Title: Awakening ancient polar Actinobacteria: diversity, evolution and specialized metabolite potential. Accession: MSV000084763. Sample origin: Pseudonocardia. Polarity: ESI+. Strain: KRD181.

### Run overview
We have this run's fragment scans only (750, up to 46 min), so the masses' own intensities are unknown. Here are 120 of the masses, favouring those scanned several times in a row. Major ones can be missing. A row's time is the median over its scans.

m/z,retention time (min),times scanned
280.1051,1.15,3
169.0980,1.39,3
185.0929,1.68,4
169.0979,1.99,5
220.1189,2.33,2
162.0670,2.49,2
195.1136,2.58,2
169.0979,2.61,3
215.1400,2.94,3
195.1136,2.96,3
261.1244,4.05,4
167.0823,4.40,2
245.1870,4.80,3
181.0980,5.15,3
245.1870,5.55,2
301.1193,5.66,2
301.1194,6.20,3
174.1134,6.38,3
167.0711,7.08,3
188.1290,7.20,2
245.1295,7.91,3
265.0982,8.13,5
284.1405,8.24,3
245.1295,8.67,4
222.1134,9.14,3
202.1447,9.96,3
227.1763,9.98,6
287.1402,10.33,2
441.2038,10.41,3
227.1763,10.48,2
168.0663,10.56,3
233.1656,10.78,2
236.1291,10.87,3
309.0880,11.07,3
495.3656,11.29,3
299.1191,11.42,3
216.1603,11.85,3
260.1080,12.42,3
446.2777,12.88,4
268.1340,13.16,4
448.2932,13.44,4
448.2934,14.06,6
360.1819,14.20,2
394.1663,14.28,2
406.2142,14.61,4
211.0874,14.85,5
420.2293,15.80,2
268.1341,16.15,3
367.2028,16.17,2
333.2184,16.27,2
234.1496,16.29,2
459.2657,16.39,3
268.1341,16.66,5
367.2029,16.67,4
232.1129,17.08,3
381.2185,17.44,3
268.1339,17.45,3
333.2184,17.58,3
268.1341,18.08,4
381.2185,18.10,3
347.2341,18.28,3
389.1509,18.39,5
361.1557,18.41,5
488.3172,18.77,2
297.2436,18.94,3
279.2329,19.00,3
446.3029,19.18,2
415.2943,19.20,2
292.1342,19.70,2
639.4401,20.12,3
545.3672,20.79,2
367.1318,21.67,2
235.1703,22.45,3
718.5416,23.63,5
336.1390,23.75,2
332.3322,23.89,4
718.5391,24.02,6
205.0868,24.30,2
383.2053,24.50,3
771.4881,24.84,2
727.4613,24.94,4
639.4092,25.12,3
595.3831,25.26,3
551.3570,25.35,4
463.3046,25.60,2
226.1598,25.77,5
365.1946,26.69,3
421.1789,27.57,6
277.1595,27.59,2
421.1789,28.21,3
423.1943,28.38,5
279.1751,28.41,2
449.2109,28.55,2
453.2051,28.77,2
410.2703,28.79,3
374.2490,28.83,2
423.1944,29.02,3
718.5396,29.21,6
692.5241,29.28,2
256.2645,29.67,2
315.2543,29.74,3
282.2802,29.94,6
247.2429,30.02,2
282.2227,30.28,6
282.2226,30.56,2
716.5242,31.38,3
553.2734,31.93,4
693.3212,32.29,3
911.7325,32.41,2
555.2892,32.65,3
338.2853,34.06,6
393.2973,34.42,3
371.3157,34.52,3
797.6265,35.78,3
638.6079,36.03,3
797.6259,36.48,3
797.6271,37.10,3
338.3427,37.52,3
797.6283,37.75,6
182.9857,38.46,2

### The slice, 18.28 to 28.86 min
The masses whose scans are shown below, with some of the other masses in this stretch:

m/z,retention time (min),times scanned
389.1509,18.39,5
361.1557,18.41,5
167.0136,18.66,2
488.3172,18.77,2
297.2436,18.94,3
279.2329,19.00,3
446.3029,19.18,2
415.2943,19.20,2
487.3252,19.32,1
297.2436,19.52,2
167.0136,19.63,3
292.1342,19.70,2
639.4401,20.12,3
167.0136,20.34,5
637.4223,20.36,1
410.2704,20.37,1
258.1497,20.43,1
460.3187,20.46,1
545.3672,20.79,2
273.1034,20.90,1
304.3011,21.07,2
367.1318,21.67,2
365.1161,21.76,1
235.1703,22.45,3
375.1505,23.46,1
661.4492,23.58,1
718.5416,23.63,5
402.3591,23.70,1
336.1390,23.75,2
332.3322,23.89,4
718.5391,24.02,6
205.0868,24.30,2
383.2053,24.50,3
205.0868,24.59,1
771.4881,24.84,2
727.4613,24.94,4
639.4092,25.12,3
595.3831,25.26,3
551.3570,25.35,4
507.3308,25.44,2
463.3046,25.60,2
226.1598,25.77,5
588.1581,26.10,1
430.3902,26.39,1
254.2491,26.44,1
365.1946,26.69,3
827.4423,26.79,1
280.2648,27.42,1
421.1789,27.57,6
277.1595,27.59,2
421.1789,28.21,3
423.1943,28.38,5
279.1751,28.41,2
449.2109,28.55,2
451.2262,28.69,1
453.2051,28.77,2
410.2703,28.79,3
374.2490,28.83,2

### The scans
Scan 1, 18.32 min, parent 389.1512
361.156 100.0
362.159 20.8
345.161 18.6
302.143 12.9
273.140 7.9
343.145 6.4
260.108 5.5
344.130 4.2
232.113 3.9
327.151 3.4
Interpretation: Ion formula probably C23H21N2O4+. Confidence 0.78. Class: Camptothecins.
Fragment ions: 260.108 C18H14NO+ (C5H7NO3 lost); 273.140 C19H17N2+ (C4H4O4 lost); 302.143 C20H18N2O+•; 343.145 C22H19N2O2+ (CH2O2 lost); 344.130 C22H18NO3+ (CH3NO lost); 345.161 C22H21N2O2+ (CO2 lost); 361.156 C22H21N2O3+ (CO lost)

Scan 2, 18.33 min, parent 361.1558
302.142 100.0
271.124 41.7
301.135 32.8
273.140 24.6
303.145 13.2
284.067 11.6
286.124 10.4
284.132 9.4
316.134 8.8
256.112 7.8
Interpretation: Ion formula probably C22H21N2O3+. Confidence 0.58.
Fragment ions: 256.112 C19H14N+ (C3H7NO3 lost); 271.124 C19H15N2+ (C3H6O3 lost); 273.140 C19H17N2+ (C3H4O3 lost); 286.124 C20H16NO+ (C2H5NO2 lost); 301.135 C20H17N2O+ (C2H4O2 lost); 302.142 C20H18N2O+•; 316.134 C21H18NO2+ (CH3NO lost)

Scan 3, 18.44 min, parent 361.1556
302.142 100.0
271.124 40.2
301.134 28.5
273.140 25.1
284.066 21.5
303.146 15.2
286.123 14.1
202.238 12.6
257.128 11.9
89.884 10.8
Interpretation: Ion formula probably C22H21N2O3+. Confidence 0.58.
Fragment ions: 257.128 C15H17N2O2+ (C7H4O lost); 271.124 C19H15N2+ (C3H6O3 lost); 273.140 C19H17N2+ (C3H4O3 lost); 286.123 C20H16NO+ (C2H5NO2 lost); 301.134 C20H17N2O+ (C2H4O2 lost); 302.142 C20H18N2O+•

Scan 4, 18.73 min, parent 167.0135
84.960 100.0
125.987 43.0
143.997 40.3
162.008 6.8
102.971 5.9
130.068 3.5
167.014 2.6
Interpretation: Reads as inorganic or metal-containing ion. Confidence 0.80.

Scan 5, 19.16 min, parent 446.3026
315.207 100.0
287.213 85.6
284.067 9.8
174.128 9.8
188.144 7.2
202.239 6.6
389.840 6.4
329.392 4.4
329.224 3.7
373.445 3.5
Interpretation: C25H40N3O4+; most likely C25H39N3O4 as [M+H]+. No structure assigned. Confidence 0.83.
Fragment ions: 174.128 C12H16N+; 188.144 C13H18N+; 287.213 C18H27N2O+ (C7H13NO3 lost); 315.207 C19H27N2O2+ (C6H13NO2 lost)

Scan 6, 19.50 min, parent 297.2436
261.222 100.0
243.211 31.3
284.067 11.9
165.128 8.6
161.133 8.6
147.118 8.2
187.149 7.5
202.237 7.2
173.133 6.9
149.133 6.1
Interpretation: C18H33O3+; most likely C18H32O3 as [M+H]+. No structure assigned. Confidence 0.70.
Fragment ions: 147.118 C11H15+; 149.133 C11H17+ (C7H16O3 lost); 161.133 C12H17+; 165.128 C11H17O+ (C7H16O2 lost); 243.211 C18H27+ (3 H2O lost); 261.222 C18H29O+ (2 H2O lost)

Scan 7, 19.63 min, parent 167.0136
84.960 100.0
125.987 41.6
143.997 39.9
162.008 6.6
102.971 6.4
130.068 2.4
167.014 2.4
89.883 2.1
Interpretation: Reads as inorganic or metal-containing ion. Confidence 0.80.

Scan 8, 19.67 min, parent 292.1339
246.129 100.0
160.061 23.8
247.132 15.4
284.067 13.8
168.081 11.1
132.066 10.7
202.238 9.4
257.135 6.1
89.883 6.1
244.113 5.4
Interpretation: Tentative formulas, best first: C19H18NO2+ 0.65; C11H22N3O4S+ 0.19. Top candidate: [M+H]+ of C19H17NO2. Assuming C19H18NO2+: fragment formulas: 246.129 C18H16N+, 244.113 C18H14N+, 168.081 C12H10N+. Neutral losses: CH2O2 to 246.129.

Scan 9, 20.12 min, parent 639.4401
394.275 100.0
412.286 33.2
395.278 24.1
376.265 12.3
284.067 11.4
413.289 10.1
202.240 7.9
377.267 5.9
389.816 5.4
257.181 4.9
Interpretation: Ion formula probably C38H59N2O6+. Confidence 0.61.
Fragment ions: 376.265 C26H34NO+; 394.275 C26H36NO2+; 412.286 C26H38NO3+

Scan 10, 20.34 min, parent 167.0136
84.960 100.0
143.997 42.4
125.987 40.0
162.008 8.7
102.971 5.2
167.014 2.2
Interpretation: Reads as inorganic or metal-containing ion. Confidence 0.80.

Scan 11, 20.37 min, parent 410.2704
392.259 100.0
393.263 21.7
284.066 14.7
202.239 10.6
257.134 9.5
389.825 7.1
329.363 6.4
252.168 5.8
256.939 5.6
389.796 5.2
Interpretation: Tentative formulas, best first: C26H36NO3+ 0.46. Neutral losses: H2O to 392.259.

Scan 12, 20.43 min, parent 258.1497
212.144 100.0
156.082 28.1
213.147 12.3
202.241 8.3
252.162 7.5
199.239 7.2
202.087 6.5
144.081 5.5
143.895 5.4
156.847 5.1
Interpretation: C16H20NO2+; most likely C16H19NO2 as [M+H]+. No structure assigned. Confidence 0.91. Class: Carboxylic acids and derivatives. This scan alone may not settle the call.
Ranked candidates for C16H19NO2 [M+H]+: 4-methyl-2-(naphthalen-2-ylamino)pentanoic acid, CC(C)CC(Nc1ccc2ccccc2c1)C(=O)O: 14%; not listed: 86%
Fragment ions: 144.081 C10H10N+ (C6H10O2 lost); 156.082 C11H10N+ (C5H10O2 lost); 202.087 C12H12NO2+ (C4H8 lost); 212.144 C15H18N+ (CH2O2 lost)

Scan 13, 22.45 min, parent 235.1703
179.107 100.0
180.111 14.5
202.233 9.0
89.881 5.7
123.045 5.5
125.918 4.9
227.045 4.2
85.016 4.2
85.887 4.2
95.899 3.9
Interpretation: Ion formula probably C15H23O2+. This scan alone may not settle the call. Confidence 0.89.
Fragment ions: 123.045 C7H7O2+ (C8H16 lost); 179.107 C11H15O2+ (C4H8 lost)

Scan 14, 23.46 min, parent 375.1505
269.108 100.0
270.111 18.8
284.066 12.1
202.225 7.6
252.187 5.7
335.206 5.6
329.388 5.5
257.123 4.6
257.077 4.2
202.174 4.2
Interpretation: Ion formula probably C26H19N2O+. Confidence 0.64.
Fragment ions: 269.108 C19H13N2+ (C7H6O lost)

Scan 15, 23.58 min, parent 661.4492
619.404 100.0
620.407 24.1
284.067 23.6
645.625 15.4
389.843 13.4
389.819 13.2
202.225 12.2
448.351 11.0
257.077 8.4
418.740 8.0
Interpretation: Ion formula probably C42H61O6+.

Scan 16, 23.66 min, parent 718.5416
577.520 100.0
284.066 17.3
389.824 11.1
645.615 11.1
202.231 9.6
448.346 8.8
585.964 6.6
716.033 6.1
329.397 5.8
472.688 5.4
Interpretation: Lipid: PE 34:1 (C39H76NO8P, [M+H]+).
Fragment ions: 577.520 C37H69O4+ (C2H8NO4P lost)

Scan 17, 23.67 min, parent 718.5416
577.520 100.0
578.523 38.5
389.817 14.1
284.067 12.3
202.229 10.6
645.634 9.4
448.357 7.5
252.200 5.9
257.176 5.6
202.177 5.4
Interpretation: Lipid: PE 34:1 (C39H76NO8P, [M+H]+).
Fragment ions: 257.176 C14H25O4+; 448.357 C24H51NO4P+; 577.520 C37H69O4+ (C2H8NO4P lost)

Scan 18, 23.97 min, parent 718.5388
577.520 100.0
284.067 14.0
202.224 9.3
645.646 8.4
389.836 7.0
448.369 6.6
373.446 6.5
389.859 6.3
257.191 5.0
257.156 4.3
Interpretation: Level 3: PE 34:1 | C39H76NO8P | [M+H]+. Sum composition; the individual chains are not resolved.
Fragment ions: 257.191 C18H25O+; 577.520 C37H69O4+ (C2H8NO4P lost)

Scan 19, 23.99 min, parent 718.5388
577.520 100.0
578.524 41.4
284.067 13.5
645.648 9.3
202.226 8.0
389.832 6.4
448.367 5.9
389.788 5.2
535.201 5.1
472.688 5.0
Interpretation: [M+H]+ of PE 34:1, C39H76NO8P (rule-based lipid annotation).
Fragment ions: 577.520 C37H69O4+ (C2H8NO4P lost)

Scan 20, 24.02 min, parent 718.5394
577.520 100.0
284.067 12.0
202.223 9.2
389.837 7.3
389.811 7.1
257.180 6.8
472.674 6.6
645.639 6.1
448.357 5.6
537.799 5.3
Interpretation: [M+H]+ of PE 34:1, C39H76NO8P (rule-based lipid annotation).
Fragment ions: 448.357 C24H51NO4P+; 577.520 C37H69O4+ (C2H8NO4P lost)

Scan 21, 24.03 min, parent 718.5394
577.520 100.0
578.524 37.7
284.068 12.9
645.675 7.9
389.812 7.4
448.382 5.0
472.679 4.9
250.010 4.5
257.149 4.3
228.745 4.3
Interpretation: phosphatidylethanolamine; PE 34:1; C39H76NO8P; [M+H]+. Only the total of carbons and double bonds is known.
Fragment ions: 577.520 C37H69O4+ (C2H8NO4P lost)

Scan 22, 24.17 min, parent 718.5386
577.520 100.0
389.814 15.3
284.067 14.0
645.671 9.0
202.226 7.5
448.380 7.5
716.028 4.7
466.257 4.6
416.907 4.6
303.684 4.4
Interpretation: [M+H]+ of PE 34:1, C39H76NO8P (rule-based lipid annotation).
Fragment ions: 448.380 C28H50NO3+; 466.257 C21H41NO8P+; 577.520 C37H69O4+ (C2H8NO4P lost)

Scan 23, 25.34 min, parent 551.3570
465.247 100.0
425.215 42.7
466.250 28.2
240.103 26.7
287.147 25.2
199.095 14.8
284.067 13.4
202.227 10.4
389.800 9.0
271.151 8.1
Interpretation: C29H52NaO8+; most likely C29H52O8 as [M+Na]+. No structure assigned. Confidence 0.93. Class: Benzene and substituted derivatives.
Fragment ions: 199.095 C8H16NaO4+; 271.151 C12H24NaO5+; 287.147 C12H24NaO6+; 425.215 C20H34NaO8+ (C9H18 lost); 465.247 C23H38NaO8+ (C6H14 lost)

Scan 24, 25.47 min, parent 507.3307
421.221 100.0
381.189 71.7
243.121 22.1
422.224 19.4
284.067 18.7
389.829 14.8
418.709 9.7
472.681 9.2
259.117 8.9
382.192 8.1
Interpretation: C27H48NaO7+; most likely C27H48O7 as [M+Na]+. No structure assigned. This scan alone may not settle the call. Confidence 0.78.
Ranked candidates for C27H48O7 [M+Na]+: CCCCCCC(C)(C)c1ccc(OCCOCCOCCOCCOCCOCCO)cc1: 13%; CCC(C)(CC(C)(C)C)c1ccc(OCCOCCOCCOCCOCCOCCO)cc1 (in silico): 3%; not listed: 84%
Fragment ions: 243.121 C10H20NaO5+; 259.117 C10H20NaO6+; 381.189 C18H30NaO7+ (C9H18 lost); 421.221 C21H34NaO7+ (C6H14 lost)

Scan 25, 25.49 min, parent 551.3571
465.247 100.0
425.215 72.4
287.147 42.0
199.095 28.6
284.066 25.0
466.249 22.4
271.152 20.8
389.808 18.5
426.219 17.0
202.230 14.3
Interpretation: C29H52NaO8+; most likely C29H52O8 as [M+Na]+. No structure assigned. Confidence 0.93. Class: Benzene and substituted derivatives.
Fragment ions: 199.095 C8H16NaO4+; 271.152 C12H24NaO5+; 287.147 C12H24NaO6+; 425.215 C20H34NaO8+ (C9H18 lost); 465.247 C23H38NaO8+ (C6H14 lost)

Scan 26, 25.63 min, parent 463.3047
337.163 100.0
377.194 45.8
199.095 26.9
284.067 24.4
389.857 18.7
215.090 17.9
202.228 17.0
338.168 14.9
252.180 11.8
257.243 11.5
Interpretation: Ion formula probably C25H44NaO6+. Confidence 0.80.
Fragment ions: 199.095 C8H16NaO4+; 215.090 C8H16NaO5+; 337.163 C16H26NaO6+ (C9H18 lost); 377.194 C19H30NaO6+ (C6H14 lost)

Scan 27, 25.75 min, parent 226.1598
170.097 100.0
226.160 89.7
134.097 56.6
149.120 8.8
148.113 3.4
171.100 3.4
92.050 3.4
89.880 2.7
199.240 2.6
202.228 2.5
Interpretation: The ion is C16H20N+. Confidence 1.00. Class: Benzene and substituted derivatives.
Fragment ions: 134.097 C9H12N+ (C7H8 lost); 170.097 C12H12N+ (C4H8 lost); 226.160 C16H20N+ precursor

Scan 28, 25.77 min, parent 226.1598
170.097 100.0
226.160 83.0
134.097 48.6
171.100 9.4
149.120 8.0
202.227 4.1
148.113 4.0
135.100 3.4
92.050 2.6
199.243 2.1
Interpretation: The ion is C16H20N+. Confidence 1.00. Class: Benzene and substituted derivatives.
Fragment ions: 134.097 C9H12N+ (C7H8 lost); 148.113 C10H14N+ (C6H6 lost); 170.097 C12H12N+ (C4H8 lost); 226.160 C16H20N+ precursor

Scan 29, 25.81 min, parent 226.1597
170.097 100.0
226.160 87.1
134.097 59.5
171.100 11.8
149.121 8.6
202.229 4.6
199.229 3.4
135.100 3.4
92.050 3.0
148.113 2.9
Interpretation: The ion is C16H20N+. Confidence 1.00. Class: Benzene and substituted derivatives.
Fragment ions: 134.097 C9H12N+ (C7H8 lost); 170.097 C12H12N+ (C4H8 lost); 226.160 C16H20N+ precursor

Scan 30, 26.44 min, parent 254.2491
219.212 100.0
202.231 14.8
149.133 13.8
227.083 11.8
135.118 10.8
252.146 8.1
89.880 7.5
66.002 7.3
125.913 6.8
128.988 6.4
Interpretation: Ion formula probably C16H32NO+. Confidence 0.78.
Fragment ions: 135.118 C10H15+; 219.212 C16H27+ (H2O + NH3 lost)

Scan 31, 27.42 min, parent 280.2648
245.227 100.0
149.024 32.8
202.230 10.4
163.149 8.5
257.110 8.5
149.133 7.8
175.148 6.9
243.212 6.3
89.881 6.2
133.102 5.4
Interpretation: The ion is C18H34NO+. Confidence 0.99.
Fragment ions: 133.102 C10H13+; 149.133 C11H17+ (C7H17NO lost); 163.149 C12H19+ (C6H15NO lost); 245.227 C18H29+ (H2O + NH3 lost)

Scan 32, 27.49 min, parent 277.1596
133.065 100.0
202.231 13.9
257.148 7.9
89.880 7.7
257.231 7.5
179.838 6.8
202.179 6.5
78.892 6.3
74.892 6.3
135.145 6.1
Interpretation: Tentative formulas, best first: C20H21O+ 0.13.

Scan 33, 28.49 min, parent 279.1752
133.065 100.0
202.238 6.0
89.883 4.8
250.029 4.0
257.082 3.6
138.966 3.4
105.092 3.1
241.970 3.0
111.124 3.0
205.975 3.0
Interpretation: Ion formula probably C20H23O+. This scan alone may not settle the call. Confidence 0.82.
Fragment ions: 133.065 C9H9O+ (C11H14 lost)

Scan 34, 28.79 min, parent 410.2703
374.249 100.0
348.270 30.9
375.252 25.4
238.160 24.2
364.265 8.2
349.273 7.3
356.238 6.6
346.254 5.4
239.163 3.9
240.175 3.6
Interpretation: Ion formula probably C26H36NO3+. Confidence 0.71.
Fragment ions: 238.160 C17H20N+ (C9H16O3 lost); 346.254 C25H32N+ (CH2O2 + H2O lost); 348.270 C25H34N+ (CH2O3 lost); 356.238 C26H30N+ (3 H2O lost); 364.265 C25H34NO+ (CH2O2 lost); 374.249 C26H32NO+ (2 H2O lost)

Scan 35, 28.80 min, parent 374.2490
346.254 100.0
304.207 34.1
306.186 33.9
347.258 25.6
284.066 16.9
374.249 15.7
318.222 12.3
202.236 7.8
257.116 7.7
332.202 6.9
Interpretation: Ion formula probably C26H32NO+. This scan alone may not settle the call. Confidence 0.79.
Fragment ions: 304.207 C22H26N+ (C4H6O lost); 306.186 C21H24NO+ (C5H8 lost); 318.222 C23H28N+ (C3H4O lost); 332.202 C23H26NO+ (C3H6 lost); 346.254 C25H32N+ (CO lost); 374.249 C26H32NO+ precursor

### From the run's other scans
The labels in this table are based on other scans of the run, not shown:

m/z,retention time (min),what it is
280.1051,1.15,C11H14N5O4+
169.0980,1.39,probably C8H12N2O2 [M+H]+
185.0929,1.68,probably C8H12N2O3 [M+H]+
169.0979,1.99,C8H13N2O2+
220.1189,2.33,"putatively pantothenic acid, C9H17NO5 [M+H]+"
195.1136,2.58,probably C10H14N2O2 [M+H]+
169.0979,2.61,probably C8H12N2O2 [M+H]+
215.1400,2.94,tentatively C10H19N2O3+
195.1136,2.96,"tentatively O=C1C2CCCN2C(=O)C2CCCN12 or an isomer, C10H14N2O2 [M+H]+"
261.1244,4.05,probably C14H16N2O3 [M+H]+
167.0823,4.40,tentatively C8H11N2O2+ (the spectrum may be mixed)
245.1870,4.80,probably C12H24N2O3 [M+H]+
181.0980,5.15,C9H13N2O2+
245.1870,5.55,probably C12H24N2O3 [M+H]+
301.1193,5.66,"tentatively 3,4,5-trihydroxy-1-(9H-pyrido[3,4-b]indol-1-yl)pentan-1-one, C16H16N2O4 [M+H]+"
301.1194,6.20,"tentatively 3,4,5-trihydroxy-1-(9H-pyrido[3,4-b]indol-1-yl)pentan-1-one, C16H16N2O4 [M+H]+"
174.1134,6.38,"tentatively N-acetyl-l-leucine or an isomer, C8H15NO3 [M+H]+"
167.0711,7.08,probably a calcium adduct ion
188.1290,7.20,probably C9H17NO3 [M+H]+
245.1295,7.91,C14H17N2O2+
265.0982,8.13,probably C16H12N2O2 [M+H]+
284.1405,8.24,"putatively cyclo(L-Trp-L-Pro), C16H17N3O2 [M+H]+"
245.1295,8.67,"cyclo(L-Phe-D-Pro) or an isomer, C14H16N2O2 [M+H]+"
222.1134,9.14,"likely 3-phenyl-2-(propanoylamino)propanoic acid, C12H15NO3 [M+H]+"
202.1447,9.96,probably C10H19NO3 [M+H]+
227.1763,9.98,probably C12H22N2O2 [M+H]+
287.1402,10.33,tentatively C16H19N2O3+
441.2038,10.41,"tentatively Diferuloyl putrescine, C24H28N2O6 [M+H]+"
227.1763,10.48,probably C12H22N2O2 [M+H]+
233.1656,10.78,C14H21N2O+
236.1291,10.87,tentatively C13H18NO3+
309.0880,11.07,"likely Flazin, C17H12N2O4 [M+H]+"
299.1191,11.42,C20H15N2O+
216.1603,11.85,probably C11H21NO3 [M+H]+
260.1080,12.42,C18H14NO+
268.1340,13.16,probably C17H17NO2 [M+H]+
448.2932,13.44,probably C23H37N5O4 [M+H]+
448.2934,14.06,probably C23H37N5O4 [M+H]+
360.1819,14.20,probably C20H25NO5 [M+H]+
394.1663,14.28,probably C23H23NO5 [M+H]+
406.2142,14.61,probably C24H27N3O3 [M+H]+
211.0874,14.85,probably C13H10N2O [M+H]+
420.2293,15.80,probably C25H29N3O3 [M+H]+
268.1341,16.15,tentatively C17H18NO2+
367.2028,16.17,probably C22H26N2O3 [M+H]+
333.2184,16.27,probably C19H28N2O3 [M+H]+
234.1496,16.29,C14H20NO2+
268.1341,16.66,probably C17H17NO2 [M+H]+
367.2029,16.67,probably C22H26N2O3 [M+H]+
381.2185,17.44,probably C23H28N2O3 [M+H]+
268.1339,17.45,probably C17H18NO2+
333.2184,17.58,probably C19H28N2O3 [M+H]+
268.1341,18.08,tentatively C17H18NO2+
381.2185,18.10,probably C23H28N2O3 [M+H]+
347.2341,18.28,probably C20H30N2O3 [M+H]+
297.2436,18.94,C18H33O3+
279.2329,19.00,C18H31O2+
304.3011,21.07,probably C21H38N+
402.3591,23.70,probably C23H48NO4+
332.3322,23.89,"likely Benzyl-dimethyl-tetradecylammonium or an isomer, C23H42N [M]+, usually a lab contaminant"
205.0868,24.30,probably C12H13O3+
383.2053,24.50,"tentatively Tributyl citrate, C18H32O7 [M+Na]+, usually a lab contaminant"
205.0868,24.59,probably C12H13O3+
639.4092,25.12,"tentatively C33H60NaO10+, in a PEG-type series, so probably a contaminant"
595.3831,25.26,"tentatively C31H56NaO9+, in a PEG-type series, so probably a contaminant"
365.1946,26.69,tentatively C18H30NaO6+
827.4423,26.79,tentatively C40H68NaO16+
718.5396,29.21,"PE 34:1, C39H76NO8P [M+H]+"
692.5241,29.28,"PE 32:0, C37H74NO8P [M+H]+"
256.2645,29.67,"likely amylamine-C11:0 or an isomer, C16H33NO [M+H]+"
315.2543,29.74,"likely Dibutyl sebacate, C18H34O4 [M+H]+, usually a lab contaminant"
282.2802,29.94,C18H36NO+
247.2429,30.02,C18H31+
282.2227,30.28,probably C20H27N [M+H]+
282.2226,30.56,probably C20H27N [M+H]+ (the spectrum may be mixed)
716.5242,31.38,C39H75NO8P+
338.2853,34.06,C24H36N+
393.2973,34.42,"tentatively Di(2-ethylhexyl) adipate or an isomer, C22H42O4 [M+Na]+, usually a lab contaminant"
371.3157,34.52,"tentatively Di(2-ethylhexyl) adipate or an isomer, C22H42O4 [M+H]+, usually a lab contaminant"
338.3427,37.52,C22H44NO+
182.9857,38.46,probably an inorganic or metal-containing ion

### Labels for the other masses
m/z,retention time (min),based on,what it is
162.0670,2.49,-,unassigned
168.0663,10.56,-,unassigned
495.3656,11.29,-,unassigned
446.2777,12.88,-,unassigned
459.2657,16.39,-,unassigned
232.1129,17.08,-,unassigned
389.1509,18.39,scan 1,tentatively C23H21N2O4+
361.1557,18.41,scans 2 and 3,tentatively C22H21N2O3+
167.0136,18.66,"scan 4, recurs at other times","probably an inorganic or metal-containing ion (perhaps background, or a peak's tail)"
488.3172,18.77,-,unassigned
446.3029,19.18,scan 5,probably C25H39N3O4 [M+H]+
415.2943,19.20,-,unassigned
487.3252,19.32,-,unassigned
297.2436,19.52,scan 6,probably C18H32O3 [M+H]+
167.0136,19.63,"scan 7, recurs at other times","probably an inorganic or metal-containing ion (perhaps background, or a peak's tail)"
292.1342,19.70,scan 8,unassigned
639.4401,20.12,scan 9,tentatively C38H59N2O6+
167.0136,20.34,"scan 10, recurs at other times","probably an inorganic or metal-containing ion (perhaps background, or a peak's tail)"
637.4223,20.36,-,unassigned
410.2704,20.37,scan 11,unassigned
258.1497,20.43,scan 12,probably C16H19NO2 [M+H]+
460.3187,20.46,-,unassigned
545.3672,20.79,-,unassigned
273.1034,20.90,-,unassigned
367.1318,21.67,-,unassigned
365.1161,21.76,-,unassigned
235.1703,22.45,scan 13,tentatively C15H23O2+
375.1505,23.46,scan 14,tentatively C26H19N2O+
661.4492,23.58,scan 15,tentatively C42H61O6+
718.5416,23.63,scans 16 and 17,"PE 34:1, C39H76NO8P [M+H]+"
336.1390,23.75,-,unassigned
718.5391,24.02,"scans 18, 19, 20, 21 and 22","PE 34:1, C39H76NO8P [M+H]+"
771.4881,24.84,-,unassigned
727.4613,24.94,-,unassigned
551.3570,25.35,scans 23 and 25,"probably C29H52O8 [M+Na]+, in a PEG-type series, so probably a contaminant"
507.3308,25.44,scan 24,"probably C27H48O7 [M+Na]+, in a PEG-type series, so probably a contaminant"
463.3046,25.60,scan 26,"tentatively C25H44NaO6+, in a PEG-type series, so probably a contaminant"
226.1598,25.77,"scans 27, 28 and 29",C16H20N+
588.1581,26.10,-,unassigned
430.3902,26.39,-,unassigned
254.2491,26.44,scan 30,tentatively C16H32NO+
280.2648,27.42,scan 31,C18H34NO+
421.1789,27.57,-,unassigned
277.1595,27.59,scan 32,unassigned
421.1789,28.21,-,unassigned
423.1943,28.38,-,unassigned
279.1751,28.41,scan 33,tentatively C20H23O+
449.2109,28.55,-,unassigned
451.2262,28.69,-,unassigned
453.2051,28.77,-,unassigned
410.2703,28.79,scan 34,tentatively C26H36NO3+
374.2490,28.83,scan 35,tentatively C26H32NO+
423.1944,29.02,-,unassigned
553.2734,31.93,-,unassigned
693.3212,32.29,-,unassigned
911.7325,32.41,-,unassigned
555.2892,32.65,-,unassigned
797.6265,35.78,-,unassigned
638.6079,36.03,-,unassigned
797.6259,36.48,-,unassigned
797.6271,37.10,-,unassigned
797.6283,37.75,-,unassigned